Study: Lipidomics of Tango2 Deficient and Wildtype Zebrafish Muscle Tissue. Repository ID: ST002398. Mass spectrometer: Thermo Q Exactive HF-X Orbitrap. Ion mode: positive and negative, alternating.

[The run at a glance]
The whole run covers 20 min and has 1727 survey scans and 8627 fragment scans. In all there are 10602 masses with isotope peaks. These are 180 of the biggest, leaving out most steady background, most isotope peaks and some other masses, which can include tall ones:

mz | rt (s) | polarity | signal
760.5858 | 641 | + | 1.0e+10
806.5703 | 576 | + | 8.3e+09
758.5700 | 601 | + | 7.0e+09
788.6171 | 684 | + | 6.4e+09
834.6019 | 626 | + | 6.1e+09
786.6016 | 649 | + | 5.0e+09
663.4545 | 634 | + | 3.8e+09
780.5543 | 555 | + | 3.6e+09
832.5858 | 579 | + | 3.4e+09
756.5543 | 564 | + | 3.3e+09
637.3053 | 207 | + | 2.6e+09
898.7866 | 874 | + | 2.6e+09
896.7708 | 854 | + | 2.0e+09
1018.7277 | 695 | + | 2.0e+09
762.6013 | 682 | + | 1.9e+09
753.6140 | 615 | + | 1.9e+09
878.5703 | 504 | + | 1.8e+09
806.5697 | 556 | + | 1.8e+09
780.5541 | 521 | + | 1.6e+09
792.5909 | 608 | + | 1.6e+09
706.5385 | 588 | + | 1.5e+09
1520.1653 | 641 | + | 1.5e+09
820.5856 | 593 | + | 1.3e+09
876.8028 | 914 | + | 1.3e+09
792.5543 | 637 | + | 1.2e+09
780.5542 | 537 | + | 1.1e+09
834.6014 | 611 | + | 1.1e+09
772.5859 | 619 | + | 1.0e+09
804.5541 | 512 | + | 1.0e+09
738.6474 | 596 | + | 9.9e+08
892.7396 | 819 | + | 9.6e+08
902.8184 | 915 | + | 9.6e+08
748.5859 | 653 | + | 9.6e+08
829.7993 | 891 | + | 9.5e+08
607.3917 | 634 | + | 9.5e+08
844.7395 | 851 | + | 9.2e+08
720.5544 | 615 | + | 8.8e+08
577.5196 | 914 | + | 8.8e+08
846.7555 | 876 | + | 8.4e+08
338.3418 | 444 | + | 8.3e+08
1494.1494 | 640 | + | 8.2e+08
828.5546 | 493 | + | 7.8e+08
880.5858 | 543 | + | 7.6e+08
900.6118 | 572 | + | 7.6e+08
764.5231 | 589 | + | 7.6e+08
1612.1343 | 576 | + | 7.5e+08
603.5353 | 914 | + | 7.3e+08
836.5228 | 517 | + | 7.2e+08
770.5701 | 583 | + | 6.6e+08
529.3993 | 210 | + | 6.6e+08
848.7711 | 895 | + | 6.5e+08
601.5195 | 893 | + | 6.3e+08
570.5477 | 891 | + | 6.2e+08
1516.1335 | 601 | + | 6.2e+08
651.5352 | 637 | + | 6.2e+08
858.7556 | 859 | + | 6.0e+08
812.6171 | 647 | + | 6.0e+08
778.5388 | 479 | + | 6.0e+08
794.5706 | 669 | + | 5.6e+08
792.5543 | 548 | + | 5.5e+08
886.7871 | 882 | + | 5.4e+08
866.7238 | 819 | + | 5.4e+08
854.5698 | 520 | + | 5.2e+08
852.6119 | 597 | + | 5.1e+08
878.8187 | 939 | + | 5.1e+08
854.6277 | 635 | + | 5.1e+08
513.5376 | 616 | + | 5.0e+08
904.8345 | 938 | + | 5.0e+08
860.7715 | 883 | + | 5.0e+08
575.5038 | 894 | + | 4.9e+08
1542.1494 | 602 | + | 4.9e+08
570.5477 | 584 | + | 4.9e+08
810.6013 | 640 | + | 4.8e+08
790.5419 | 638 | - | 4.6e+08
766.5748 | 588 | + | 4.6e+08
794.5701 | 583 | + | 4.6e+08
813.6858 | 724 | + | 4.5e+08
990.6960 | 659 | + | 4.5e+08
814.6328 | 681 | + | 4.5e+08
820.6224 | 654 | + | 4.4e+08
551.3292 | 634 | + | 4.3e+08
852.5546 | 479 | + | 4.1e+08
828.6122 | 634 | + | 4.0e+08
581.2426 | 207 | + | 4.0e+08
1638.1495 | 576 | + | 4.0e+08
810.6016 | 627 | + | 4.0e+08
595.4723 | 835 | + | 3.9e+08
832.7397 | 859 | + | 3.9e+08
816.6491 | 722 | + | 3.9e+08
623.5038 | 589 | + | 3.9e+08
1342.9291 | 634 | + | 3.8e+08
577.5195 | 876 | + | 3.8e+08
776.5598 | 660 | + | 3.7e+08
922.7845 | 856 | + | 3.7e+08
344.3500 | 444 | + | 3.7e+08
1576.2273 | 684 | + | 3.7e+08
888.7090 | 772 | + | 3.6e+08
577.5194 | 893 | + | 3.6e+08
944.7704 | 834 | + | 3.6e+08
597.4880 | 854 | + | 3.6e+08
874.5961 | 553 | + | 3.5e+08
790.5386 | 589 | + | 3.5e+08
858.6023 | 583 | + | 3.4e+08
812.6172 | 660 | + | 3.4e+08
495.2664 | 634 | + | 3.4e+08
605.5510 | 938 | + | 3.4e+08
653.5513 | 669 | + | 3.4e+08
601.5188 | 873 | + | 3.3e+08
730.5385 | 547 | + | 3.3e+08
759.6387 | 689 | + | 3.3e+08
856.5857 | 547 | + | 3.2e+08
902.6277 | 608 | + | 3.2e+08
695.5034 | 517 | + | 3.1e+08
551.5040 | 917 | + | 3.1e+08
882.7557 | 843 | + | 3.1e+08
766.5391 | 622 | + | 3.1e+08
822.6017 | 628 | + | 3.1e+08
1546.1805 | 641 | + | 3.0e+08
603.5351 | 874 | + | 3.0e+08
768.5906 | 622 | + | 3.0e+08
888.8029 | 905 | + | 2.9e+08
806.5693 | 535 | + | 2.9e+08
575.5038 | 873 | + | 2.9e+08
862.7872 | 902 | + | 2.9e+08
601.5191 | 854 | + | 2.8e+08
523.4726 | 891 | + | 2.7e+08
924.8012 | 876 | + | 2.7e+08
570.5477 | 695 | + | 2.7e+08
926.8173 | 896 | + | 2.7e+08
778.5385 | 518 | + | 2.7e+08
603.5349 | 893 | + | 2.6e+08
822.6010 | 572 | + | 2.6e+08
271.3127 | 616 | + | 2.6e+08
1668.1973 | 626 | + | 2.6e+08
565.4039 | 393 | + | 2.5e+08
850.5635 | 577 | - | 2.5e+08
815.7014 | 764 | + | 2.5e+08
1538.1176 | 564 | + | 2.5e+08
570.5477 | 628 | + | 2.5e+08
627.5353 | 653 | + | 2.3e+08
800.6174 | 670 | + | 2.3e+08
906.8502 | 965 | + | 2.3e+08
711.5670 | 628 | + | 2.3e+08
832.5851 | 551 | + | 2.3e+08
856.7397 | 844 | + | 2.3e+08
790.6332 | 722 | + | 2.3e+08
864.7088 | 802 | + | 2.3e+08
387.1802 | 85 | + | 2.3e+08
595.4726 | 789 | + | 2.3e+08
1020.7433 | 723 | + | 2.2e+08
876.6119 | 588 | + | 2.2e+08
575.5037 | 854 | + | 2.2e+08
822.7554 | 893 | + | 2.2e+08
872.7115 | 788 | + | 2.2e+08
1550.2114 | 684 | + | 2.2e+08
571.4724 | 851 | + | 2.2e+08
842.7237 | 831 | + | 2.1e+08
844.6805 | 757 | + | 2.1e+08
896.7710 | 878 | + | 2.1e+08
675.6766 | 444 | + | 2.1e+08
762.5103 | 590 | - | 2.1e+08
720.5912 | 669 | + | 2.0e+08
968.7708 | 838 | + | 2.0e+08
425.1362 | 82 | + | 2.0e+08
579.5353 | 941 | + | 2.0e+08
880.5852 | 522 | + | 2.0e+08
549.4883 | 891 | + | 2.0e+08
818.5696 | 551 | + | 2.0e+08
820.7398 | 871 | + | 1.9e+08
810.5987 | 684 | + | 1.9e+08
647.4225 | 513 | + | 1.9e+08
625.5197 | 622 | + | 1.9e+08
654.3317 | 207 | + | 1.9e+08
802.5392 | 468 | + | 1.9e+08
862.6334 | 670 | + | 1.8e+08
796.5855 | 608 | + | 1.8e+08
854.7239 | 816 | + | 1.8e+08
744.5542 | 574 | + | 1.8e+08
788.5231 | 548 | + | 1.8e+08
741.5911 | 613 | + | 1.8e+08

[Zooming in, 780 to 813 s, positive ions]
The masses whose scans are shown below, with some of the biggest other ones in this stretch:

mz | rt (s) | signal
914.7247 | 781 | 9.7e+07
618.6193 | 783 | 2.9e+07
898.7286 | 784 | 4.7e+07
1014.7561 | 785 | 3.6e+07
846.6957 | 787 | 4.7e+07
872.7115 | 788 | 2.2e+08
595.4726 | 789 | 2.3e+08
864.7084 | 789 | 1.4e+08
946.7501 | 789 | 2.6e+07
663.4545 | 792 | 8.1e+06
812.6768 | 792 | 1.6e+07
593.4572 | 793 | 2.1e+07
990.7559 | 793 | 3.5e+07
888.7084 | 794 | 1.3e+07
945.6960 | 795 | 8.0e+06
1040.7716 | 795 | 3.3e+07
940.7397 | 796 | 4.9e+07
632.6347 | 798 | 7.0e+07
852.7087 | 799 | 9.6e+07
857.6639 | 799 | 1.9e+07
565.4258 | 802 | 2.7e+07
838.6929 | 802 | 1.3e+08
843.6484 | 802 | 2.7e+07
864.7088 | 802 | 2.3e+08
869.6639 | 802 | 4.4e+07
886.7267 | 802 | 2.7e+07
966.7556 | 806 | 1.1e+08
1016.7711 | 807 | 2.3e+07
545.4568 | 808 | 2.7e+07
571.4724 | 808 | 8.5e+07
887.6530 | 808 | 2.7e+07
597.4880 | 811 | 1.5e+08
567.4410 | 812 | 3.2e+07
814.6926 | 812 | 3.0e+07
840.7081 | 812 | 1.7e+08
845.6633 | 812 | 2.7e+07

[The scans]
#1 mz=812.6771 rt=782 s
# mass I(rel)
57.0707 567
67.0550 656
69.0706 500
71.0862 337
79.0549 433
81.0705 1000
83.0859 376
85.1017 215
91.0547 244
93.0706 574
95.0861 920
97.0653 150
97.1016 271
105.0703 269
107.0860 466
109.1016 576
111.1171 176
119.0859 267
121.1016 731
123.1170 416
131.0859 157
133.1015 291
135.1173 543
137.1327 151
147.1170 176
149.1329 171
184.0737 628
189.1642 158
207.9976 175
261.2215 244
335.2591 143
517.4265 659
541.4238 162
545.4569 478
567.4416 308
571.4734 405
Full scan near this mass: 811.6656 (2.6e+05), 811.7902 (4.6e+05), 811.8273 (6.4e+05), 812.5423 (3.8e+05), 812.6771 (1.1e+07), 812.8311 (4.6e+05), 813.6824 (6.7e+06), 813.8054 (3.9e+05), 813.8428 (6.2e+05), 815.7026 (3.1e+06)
Lipid: TG 48:6 (C51H86O6, [M+NH4]+). Only the total of carbons and double bonds is known.
Assigned peaks: 57.0707 C4H9+; 67.0550 C5H7+; 69.0706 C5H9+; 71.0862 C5H11+; 79.0549 C6H7+; 81.0705 C6H9+; 83.0859 C6H11+; 85.1017 C6H13+; 91.0547 C7H7+; 93.0706 C7H9+; 95.0861 C7H11+; 97.0653 C6H9O+; 97.1016 C7H13+; 105.0703 C8H9+; 107.0860 C8H11+; 109.1016 C8H13+; 111.1171 C8H15+; 119.0859 C9H11+; 121.1016 C9H13+; 123.1170 C9H15+; 131.0859 C10H11+; 133.1015 C10H13+; 135.1173 C10H15+; 137.1327 C10H17+; 147.1170 C11H15+; 149.1329 C11H17+; 189.1642 C14H21+; 261.2215 C18H29O+; 335.2591 C21H35O3+; 517.4265 C33H57O4+; 545.4569 C35H61O4+; 567.4416 C37H59O4+; 571.4734 C37H63O4+

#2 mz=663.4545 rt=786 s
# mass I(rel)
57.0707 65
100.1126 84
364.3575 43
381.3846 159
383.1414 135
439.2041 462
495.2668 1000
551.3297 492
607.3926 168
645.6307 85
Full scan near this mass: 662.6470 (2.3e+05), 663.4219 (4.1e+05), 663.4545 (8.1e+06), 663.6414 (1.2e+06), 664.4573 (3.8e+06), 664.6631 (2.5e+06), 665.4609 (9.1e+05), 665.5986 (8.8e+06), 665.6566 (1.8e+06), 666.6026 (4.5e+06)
[M+H]+ of Tris(2,4-di-tert-butylphenyl)phosphate (C42H63O4P); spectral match. O=P(Oc1ccc(C(C)(C)C)cc1C(C)(C)C)(Oc1ccc(C(C)(C)C)cc1C(C)(C)C)Oc1ccc(C(C)(C)C)cc1C(C)(C)C.
Assigned peaks: 383.1414 C22H24O4P+; 439.2041 C26H32O4P+; 495.2668 C30H40O4P+; 551.3297 C34H48O4P+; 607.3926 C38H56O4P+ (C4H8 lost)

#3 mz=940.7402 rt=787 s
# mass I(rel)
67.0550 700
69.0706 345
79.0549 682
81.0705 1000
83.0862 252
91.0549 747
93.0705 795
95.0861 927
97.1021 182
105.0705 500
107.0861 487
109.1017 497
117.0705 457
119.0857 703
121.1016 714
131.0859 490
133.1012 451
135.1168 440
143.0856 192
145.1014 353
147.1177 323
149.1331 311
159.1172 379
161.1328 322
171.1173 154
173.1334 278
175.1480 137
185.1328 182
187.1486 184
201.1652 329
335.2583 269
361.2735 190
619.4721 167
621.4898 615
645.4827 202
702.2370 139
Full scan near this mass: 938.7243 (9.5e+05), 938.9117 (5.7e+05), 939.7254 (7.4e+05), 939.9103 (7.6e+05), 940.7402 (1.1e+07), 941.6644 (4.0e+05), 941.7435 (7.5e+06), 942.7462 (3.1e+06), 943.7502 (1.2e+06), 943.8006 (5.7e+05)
Tentative composition C61H98NO6+.
Assigned peaks: 67.0550 C5H7+; 69.0706 C5H9+; 79.0549 C6H7+; 81.0705 C6H9+; 83.0862 C6H11+; 91.0549 C7H7+; 93.0705 C7H9+; 95.0861 C7H11+; 97.1021 C7H13+; 105.0705 C8H9+; 107.0861 C8H11+; 109.1017 C8H13+; 117.0705 C9H9+; 119.0857 C9H11+; 121.1016 C9H13+; 131.0859 C10H11+; 133.1012 C10H13+; 135.1168 C10H15+; 143.0856 C11H11+; 145.1014 C11H13+; 147.1177 C11H15+; 149.1331 C11H17+; 159.1172 C12H15+; 161.1328 C12H17+; 171.1173 C13H15+; 173.1334 C13H17+; 175.1480 C13H19+; 185.1328 C14H17+; 187.1486 C14H19+; 201.1652 C15H21+; 335.2583 C21H35O3+; 361.2735 C23H37O3+; 619.4721 C41H63O4+; 621.4898 C41H65O4+

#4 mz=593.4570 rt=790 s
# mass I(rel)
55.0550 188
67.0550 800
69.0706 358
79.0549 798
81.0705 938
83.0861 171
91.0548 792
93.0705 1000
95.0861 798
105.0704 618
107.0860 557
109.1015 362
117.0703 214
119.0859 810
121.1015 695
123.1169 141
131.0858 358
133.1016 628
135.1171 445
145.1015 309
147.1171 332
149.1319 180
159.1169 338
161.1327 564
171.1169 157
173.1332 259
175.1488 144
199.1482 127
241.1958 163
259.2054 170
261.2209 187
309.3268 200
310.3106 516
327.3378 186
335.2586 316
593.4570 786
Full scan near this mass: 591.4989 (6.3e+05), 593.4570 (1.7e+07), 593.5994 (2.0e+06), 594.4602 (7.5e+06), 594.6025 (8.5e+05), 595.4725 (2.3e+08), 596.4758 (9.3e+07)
C39H61O4+; most likely C39H62O5 as [M+H-H2O]+. No structure assigned. (p = 0.80).
Assigned peaks: 55.0550 C4H7+; 67.0550 C5H7+; 69.0706 C5H9+; 79.0549 C6H7+; 81.0705 C6H9+; 83.0861 C6H11+; 91.0548 C7H7+; 93.0705 C7H9+; 95.0861 C7H11+; 105.0704 C8H9+; 107.0860 C8H11+; 109.1015 C8H13+; 117.0703 C9H9+; 119.0859 C9H11+; 121.1015 C9H13+; 123.1169 C9H15+; 131.0858 C10H11+; 133.1016 C10H13+; 135.1171 C10H15+; 145.1015 C11H13+; 147.1171 C11H15+; 159.1169 C12H15+; 161.1327 C12H17+; 171.1169 C13H15+; 173.1332 C13H17+; 175.1488 C13H19+; 199.1482 C15H19+; 241.1958 C18H25+; 259.2054 C18H27O+; 335.2586 C21H35O3+; 593.4570 precursor

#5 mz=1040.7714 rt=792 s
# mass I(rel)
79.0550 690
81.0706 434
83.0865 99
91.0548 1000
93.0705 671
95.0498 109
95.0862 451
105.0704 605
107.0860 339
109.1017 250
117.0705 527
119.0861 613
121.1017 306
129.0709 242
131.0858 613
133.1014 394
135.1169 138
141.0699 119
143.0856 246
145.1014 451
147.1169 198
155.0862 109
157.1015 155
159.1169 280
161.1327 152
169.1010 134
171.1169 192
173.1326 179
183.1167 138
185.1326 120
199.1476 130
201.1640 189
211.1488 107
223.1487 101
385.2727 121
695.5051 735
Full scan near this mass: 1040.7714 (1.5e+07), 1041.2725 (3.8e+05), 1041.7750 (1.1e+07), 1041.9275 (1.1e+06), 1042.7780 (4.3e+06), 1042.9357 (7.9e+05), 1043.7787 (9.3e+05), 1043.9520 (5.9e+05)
Tentative composition C69H102NO6+.
Assigned peaks: 79.0550 C6H7+; 81.0706 C6H9+; 83.0865 C6H11+; 91.0548 C7H7+; 93.0705 C7H9+; 95.0498 C6H7O+; 95.0862 C7H11+; 105.0704 C8H9+; 107.0860 C8H11+; 109.1017 C8H13+; 117.0705 C9H9+; 119.0861 C9H11+; 121.1017 C9H13+; 129.0709 C10H9+; 131.0858 C10H11+; 133.1014 C10H13+; 135.1169 C10H15+; 141.0699 C11H9+; 143.0856 C11H11+; 145.1014 C11H13+; 147.1169 C11H15+; 155.0862 C12H11+; 157.1015 C12H13+; 159.1169 C12H15+; 161.1327 C12H17+; 169.1010 C13H13+; 171.1169 C13H15+; 173.1326 C13H17+; 183.1167 C14H15+; 185.1326 C14H17+; 201.1640 C15H21+; 211.1488 C16H19+; 223.1487 C17H19+; 695.5051 C47H67O4+

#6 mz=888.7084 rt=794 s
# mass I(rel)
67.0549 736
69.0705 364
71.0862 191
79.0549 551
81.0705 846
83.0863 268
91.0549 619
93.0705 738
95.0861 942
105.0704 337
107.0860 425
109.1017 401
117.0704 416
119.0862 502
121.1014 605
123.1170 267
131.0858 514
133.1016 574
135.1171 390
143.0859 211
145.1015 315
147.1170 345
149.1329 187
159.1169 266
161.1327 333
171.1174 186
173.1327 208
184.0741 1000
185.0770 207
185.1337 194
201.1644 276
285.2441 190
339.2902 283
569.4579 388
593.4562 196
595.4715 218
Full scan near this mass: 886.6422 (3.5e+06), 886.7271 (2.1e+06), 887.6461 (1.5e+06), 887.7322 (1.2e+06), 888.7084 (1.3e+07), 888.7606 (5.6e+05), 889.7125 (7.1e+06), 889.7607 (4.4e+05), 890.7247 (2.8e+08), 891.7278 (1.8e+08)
[M+NH4]+ of TG 54:10, C57H90O6 (rule-based lipid annotation). Only the total of carbons and double bonds is known.
Assigned peaks: 67.0549 C5H7+; 69.0705 C5H9+; 71.0862 C5H11+; 79.0549 C6H7+; 81.0705 C6H9+; 83.0863 C6H11+; 91.0549 C7H7+; 93.0705 C7H9+; 95.0861 C7H11+; 105.0704 C8H9+; 107.0860 C8H11+; 109.1017 C8H13+; 117.0704 C9H9+; 119.0862 C9H11+; 121.1014 C9H13+; 123.1170 C9H15+; 131.0858 C10H11+; 133.1016 C10H13+; 135.1171 C10H15+; 143.0859 C11H11+; 145.1015 C11H13+; 147.1170 C11H15+; 149.1329 C11H17+; 159.1169 C12H15+; 161.1327 C12H17+; 171.1174 C13H15+; 173.1327 C13H17+; 185.1337 C14H17+; 201.1644 C15H21+; 285.2441 C17H33O3+; 339.2902 C21H39O3+; 569.4579 C37H61O4+; 593.4562 C39H61O4+; 595.4715 C39H63O4+

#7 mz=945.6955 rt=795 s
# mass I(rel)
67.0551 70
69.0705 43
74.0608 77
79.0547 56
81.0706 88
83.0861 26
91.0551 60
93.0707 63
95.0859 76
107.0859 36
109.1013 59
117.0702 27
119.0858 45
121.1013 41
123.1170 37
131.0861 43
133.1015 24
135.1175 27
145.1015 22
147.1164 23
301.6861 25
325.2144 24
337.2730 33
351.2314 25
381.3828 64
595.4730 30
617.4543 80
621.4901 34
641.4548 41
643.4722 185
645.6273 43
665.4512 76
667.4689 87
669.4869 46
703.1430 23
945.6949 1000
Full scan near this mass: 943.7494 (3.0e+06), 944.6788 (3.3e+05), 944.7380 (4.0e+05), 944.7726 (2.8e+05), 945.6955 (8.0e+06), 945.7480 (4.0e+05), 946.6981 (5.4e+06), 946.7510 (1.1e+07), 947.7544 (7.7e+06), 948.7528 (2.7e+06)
Tentative composition C61H94NaO6+.
Assigned peaks: 67.0551 C5H7+; 69.0705 C5H9+; 79.0547 C6H7+; 81.0706 C6H9+; 83.0861 C6H11+; 91.0551 C7H7+; 93.0707 C7H9+; 95.0859 C7H11+; 107.0859 C8H11+; 109.1013 C8H13+; 117.0702 C9H9+; 119.0858 C9H11+; 121.1013 C9H13+; 123.1170 C9H15+; 131.0861 C10H11+; 133.1015 C10H13+; 135.1175 C10H15+; 145.1015 C11H13+; 325.2144 C20H30NaO2+; 337.2730 C19H38NaO3+; 351.2314 C22H32NaO2+; 617.4543 C39H62NaO4+; 641.4548 C41H62NaO4+; 667.4689 C43H64NaO4+; 669.4869 C43H66NaO4+; 945.6949 precursor

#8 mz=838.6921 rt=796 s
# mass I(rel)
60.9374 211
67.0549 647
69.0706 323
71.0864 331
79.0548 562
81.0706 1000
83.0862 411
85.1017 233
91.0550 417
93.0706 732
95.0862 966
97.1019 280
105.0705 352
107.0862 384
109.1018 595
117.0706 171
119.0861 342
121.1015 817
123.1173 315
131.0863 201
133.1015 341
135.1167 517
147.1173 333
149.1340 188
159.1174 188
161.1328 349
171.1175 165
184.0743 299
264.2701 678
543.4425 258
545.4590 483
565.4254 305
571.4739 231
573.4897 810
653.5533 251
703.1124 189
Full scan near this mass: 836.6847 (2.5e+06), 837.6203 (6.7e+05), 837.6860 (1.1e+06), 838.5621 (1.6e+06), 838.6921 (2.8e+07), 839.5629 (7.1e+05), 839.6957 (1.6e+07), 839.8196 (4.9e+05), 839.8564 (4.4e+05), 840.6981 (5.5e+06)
Composition C53H92NO6+; not identified further. (p = 0.95). Likely class: Glycerolipids.
Assigned peaks: 67.0549 C5H7+; 69.0706 C5H9+; 71.0864 C5H11+; 79.0548 C6H7+; 81.0706 C6H9+; 83.0862 C6H11+; 85.1017 C6H13+; 91.0550 C7H7+; 93.0706 C7H9+; 95.0862 C7H11+; 97.1019 C7H13+; 105.0705 C8H9+; 107.0862 C8H11+; 109.1018 C8H13+; 117.0706 C9H9+; 119.0861 C9H11+; 121.1015 C9H13+; 123.1173 C9H15+; 131.0863 C10H11+; 133.1015 C10H13+; 135.1167 C10H15+; 147.1173 C11H15+; 149.1340 C11H17+; 159.1174 C12H15+; 161.1328 C12H17+; 171.1175 C13H15+; 264.2701 C18H34N+; 543.4425 C35H59O4+; 545.4590 C35H61O4+; 565.4254 C37H57O4+; 571.4739 C37H63O4+; 573.4897 C37H65O4+; 653.5533 C43H73O4+

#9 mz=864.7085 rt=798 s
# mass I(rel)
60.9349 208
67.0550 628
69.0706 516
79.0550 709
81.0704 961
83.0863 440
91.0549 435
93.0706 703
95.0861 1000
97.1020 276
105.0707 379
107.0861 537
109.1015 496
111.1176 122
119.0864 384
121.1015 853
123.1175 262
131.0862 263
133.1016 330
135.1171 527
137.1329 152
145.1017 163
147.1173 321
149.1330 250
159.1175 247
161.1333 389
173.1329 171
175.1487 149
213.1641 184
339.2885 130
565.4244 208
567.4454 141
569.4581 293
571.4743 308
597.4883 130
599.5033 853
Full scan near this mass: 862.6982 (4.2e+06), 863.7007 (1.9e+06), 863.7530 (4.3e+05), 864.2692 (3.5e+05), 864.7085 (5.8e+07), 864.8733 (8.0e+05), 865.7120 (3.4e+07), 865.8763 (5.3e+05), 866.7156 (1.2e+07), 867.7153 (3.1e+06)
Level 3: TG 52:8 | C55H90O6 | [M+NH4]+.
Assigned peaks: 67.0550 C5H7+; 69.0706 C5H9+; 79.0550 C6H7+; 81.0704 C6H9+; 83.0863 C6H11+; 91.0549 C7H7+; 93.0706 C7H9+; 95.0861 C7H11+; 97.1020 C7H13+; 105.0707 C8H9+; 107.0861 C8H11+; 109.1015 C8H13+; 111.1176 C8H15+; 119.0864 C9H11+; 121.1015 C9H13+; 123.1175 C9H15+; 131.0862 C10H11+; 133.1016 C10H13+; 135.1171 C10H15+; 137.1329 C10H17+; 145.1017 C11H13+; 147.1173 C11H15+; 149.1330 C11H17+; 159.1175 C12H15+; 161.1333 C12H17+; 173.1329 C13H17+; 175.1487 C13H19+; 213.1641 C16H21+; 567.4454 C37H59O4+; 569.4581 C37H61O4+; 571.4743 C37H63O4+; 597.4883 C39H65O4+; 599.5033 C39H67O4+

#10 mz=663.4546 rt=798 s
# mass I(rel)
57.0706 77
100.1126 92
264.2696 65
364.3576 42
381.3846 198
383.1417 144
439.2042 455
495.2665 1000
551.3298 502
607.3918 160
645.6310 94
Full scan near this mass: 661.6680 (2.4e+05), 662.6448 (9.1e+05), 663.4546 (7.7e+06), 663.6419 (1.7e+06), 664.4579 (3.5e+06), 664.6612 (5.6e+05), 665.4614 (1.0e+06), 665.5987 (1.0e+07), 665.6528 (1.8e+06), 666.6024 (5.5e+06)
C42H63O4P, [M+H]+: Tris(2,4-di-tert-butylphenyl)phosphate or an isomer (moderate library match). CC(C)(C)c1ccc(OP(=O)(Oc2ccc(C(C)(C)C)cc2C(C)(C)C)Oc2ccc(C(C)(C)C)cc2C(C)(C)C)c(C(C)(C)C)c1.
Assigned peaks: 383.1417 C22H24O4P+; 439.2042 C26H32O4P+; 495.2665 C30H40O4P+; 551.3298 C34H48O4P+; 607.3918 C38H56O4P+ (C4H8 lost)

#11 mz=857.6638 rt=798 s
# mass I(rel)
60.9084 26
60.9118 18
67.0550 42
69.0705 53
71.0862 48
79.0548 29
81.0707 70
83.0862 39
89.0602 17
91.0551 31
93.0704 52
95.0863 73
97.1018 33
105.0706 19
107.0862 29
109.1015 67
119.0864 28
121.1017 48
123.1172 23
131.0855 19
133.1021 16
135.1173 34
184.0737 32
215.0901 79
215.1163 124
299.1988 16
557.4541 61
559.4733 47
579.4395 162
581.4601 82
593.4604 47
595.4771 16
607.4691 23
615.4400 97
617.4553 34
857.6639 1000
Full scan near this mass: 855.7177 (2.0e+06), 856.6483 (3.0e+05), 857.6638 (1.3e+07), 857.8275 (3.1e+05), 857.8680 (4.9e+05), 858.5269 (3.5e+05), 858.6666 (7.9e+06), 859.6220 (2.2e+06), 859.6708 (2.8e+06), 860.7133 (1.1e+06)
Tentative composition C54H90NaO6+.
Assigned peaks: 67.0550 C5H7+; 69.0705 C5H9+; 71.0862 C5H11+; 79.0548 C6H7+; 81.0707 C6H9+; 83.0862 C6H11+; 91.0551 C7H7+; 93.0704 C7H9+; 95.0863 C7H11+; 97.1018 C7H13+; 105.0706 C8H9+; 107.0862 C8H11+; 109.1015 C8H13+; 119.0864 C9H11+; 121.1017 C9H13+; 123.1172 C9H15+; 131.0855 C10H11+; 133.1021 C10H13+; 135.1173 C10H15+; 215.0901 C8H16NaO5+; 299.1988 C18H28NaO2+; 557.4541 C34H62NaO4+; 579.4395 C36H60NaO4+; 581.4601 C38H61O4+; 593.4604 C39H61O4+; 595.4771 C39H63O4+; 607.4691 C38H64NaO4+; 615.4400 C39H60NaO4+; 617.4553 C39H62NaO4+; 857.6639 precursor

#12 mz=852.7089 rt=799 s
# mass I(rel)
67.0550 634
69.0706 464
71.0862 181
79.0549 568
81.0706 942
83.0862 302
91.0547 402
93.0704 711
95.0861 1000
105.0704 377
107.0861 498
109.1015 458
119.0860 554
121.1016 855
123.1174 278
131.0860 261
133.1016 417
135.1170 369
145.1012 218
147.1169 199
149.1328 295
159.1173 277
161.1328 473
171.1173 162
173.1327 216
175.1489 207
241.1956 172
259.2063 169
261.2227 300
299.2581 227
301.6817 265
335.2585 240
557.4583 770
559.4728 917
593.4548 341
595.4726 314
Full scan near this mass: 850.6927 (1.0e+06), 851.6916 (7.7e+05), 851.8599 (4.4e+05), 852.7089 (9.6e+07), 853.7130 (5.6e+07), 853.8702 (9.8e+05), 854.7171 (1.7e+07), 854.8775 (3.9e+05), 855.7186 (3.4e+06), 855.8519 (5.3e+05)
Level 3: TG 51:7 | C54H90O6 | [M+NH4]+.
Assigned peaks: 67.0550 C5H7+; 69.0706 C5H9+; 71.0862 C5H11+; 79.0549 C6H7+; 81.0706 C6H9+; 83.0862 C6H11+; 91.0547 C7H7+; 93.0704 C7H9+; 95.0861 C7H11+; 105.0704 C8H9+; 107.0861 C8H11+; 109.1015 C8H13+; 119.0860 C9H11+; 121.1016 C9H13+; 123.1174 C9H15+; 131.0860 C10H11+; 133.1016 C10H13+; 135.1170 C10H15+; 145.1012 C11H13+; 147.1169 C11H15+; 149.1328 C11H17+; 159.1173 C12H15+; 161.1328 C12H17+; 171.1173 C13H15+; 173.1327 C13H17+; 175.1489 C13H19+; 241.1956 C18H25+; 259.2063 C18H27O+; 261.2227 C18H29O+; 299.2581 C18H35O3+; 335.2585 C21H35O3+; 557.4583 C36H61O4+; 559.4728 C36H63O4+; 595.4726 C39H63O4+

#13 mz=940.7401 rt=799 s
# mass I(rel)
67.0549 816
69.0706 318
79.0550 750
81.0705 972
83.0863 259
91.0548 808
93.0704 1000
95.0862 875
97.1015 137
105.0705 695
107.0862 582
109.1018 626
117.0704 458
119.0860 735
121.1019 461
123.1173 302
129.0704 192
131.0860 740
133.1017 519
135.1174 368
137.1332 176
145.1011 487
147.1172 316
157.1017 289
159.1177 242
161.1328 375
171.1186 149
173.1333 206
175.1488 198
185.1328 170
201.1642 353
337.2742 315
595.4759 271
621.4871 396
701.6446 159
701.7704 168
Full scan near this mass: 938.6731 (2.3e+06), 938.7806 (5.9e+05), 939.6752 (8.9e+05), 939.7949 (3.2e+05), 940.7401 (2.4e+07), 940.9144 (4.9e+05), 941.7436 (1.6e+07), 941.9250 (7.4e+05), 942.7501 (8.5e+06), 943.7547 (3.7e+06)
Tentative composition C61H98NO6+.
Assigned peaks: 67.0549 C5H7+; 69.0706 C5H9+; 79.0550 C6H7+; 81.0705 C6H9+; 83.0863 C6H11+; 91.0548 C7H7+; 93.0704 C7H9+; 95.0862 C7H11+; 97.1015 C7H13+; 105.0705 C8H9+; 107.0862 C8H11+; 109.1018 C8H13+; 117.0704 C9H9+; 119.0860 C9H11+; 121.1019 C9H13+; 123.1173 C9H15+; 129.0704 C10H9+; 131.0860 C10H11+; 133.1017 C10H13+; 135.1174 C10H15+; 137.1332 C10H17+; 145.1011 C11H13+; 147.1172 C11H15+; 157.1017 C12H13+; 159.1177 C12H15+; 161.1328 C12H17+; 173.1333 C13H17+; 175.1488 C13H19+; 185.1328 C14H17+; 201.1642 C15H21+; 337.2742 C21H37O3+; 595.4759 C39H63O4+; 621.4871 C41H65O4+; 701.6446 C46H85O4+

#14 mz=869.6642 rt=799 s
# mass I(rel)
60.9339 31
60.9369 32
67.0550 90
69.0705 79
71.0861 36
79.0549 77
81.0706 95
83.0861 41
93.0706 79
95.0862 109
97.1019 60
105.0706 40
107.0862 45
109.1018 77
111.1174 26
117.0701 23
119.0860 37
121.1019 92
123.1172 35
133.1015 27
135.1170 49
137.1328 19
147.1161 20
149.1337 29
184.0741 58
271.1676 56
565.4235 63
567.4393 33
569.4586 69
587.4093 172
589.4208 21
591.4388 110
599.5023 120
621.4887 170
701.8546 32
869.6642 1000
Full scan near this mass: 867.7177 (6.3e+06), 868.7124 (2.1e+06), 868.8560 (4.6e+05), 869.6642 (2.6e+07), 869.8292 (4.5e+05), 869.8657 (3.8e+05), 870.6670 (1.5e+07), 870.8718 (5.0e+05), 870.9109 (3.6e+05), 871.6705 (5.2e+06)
Appears at about the same time as scan 9, and together they fit one molecule, C55H90O6, as [M+NH4]+ there and [M+Na]+ here. Going by this scan only: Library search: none. No formula scored well. Low-mass fragments fit 149.1337 C11H17+, 137.1328 C10H17+, 135.1170 C10H15+, 133.1015 C10H13+, 123.1172 C9H15+, 121.1019 C9H13+, 119.0860 C9H11+, 117.0701 C9H9+, 111.1174 C8H15+, 109.1018 C8H13+, 107.0862 C8H11+, 105.0706 C8H9+, 97.1019 C7H13+, 95.0862 C7H11+, 93.0706 C7H9+, 83.0861 C6H11+, 81.0706 C6H9+, 79.0549 C6H7+, 71.0861 C5H11+, 69.0705 C5H9+, 67.0550 C5H7+.

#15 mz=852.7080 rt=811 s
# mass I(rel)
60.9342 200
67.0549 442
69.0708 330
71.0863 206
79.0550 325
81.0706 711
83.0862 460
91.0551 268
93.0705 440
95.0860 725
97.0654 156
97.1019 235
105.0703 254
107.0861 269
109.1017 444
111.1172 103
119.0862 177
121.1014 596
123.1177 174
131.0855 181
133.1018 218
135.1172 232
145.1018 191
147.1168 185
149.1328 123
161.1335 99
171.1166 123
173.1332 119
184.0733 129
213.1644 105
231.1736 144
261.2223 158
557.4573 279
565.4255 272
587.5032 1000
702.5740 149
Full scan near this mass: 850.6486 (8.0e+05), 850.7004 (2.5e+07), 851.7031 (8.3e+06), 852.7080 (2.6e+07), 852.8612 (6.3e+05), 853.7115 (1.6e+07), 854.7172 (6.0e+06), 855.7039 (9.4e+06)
Lipid: TG 51:7 (C54H90O6, [M+NH4]+). Only the total of carbons and double bonds is known.
Assigned peaks: 67.0549 C5H7+; 69.0708 C5H9+; 71.0863 C5H11+; 79.0550 C6H7+; 81.0706 C6H9+; 83.0862 C6H11+; 91.0551 C7H7+; 93.0705 C7H9+; 95.0860 C7H11+; 97.0654 C6H9O+; 97.1019 C7H13+; 105.0703 C8H9+; 107.0861 C8H11+; 109.1017 C8H13+; 111.1172 C8H15+; 119.0862 C9H11+; 121.1014 C9H13+; 123.1177 C9H15+; 131.0855 C10H11+; 133.1018 C10H13+; 135.1172 C10H15+; 145.1018 C11H13+; 147.1168 C11H15+; 149.1328 C11H17+; 161.1335 C12H17+; 171.1166 C13H15+; 173.1332 C13H17+; 213.1644 C16H21+; 261.2223 C18H29O+; 557.4573 C36H61O4+; 565.4255 C37H57O4+; 587.5032 C38H67O4+

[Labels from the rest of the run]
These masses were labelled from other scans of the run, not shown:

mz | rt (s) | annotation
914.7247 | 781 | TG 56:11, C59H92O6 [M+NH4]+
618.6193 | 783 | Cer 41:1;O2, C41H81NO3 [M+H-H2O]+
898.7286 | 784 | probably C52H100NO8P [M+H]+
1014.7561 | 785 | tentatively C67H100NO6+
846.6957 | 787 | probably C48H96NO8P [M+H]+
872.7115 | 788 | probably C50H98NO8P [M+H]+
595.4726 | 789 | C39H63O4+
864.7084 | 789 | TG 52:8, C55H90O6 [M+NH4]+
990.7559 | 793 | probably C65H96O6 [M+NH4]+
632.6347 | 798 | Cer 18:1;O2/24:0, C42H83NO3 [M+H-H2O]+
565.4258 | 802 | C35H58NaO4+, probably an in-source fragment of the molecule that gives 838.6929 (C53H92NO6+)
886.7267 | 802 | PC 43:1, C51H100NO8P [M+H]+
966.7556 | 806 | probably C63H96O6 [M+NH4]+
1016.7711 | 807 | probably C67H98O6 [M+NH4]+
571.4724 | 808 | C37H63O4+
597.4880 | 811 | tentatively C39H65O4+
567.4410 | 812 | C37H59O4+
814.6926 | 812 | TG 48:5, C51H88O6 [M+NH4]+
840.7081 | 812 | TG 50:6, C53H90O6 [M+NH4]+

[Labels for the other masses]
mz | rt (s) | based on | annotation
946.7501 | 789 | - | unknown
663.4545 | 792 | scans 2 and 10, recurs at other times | putatively Tris(2,4-di-tert-butylphenyl)phosphate, C42H63O4P [M+H]+, usually a lab contaminant (perhaps background, or a peak's tail)
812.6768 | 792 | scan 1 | TG 48:6, C51H86O6 [M+NH4]+
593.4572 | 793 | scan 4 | probably C39H62O5 [M+H-H2O]+
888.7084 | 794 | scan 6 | TG 54:10, C57H90O6 [M+NH4]+
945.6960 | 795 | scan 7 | tentatively C61H94NaO6+
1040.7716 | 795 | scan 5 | tentatively C69H102NO6+
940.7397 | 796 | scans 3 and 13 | tentatively C61H98NO6+
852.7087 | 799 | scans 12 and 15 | TG 51:7, C54H90O6 [M+NH4]+
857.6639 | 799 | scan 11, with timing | probably [M+Na]+ of the molecule that gives 852.7087 (TG 51:7)
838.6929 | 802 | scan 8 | C53H92NO6+
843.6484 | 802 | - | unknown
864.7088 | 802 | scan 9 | TG 52:8, C55H90O6 [M+NH4]+
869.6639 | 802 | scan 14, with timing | probably [M+Na]+ of the molecule that gives 864.7088 (TG 52:8)
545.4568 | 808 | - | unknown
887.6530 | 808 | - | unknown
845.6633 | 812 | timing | probably [M+Na]+ of the molecule that gives 840.7081 (TG 50:6)

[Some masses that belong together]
- At 799 s, 2 masses probably come from one molecule, TG 51:7 (C54H90O6): 852.7087 [M+NH4]+ and 857.6639 [M+Na]+.
- At 802 s, 2 masses probably come from one molecule, TG 52:8 (C55H90O6): 864.7088 [M+NH4]+ and 869.6639 [M+Na]+.
- At 812 s, 2 masses probably come from one molecule, TG 50:6 (C53H90O6): 840.7081 [M+NH4]+ and 845.6633 [M+Na]+.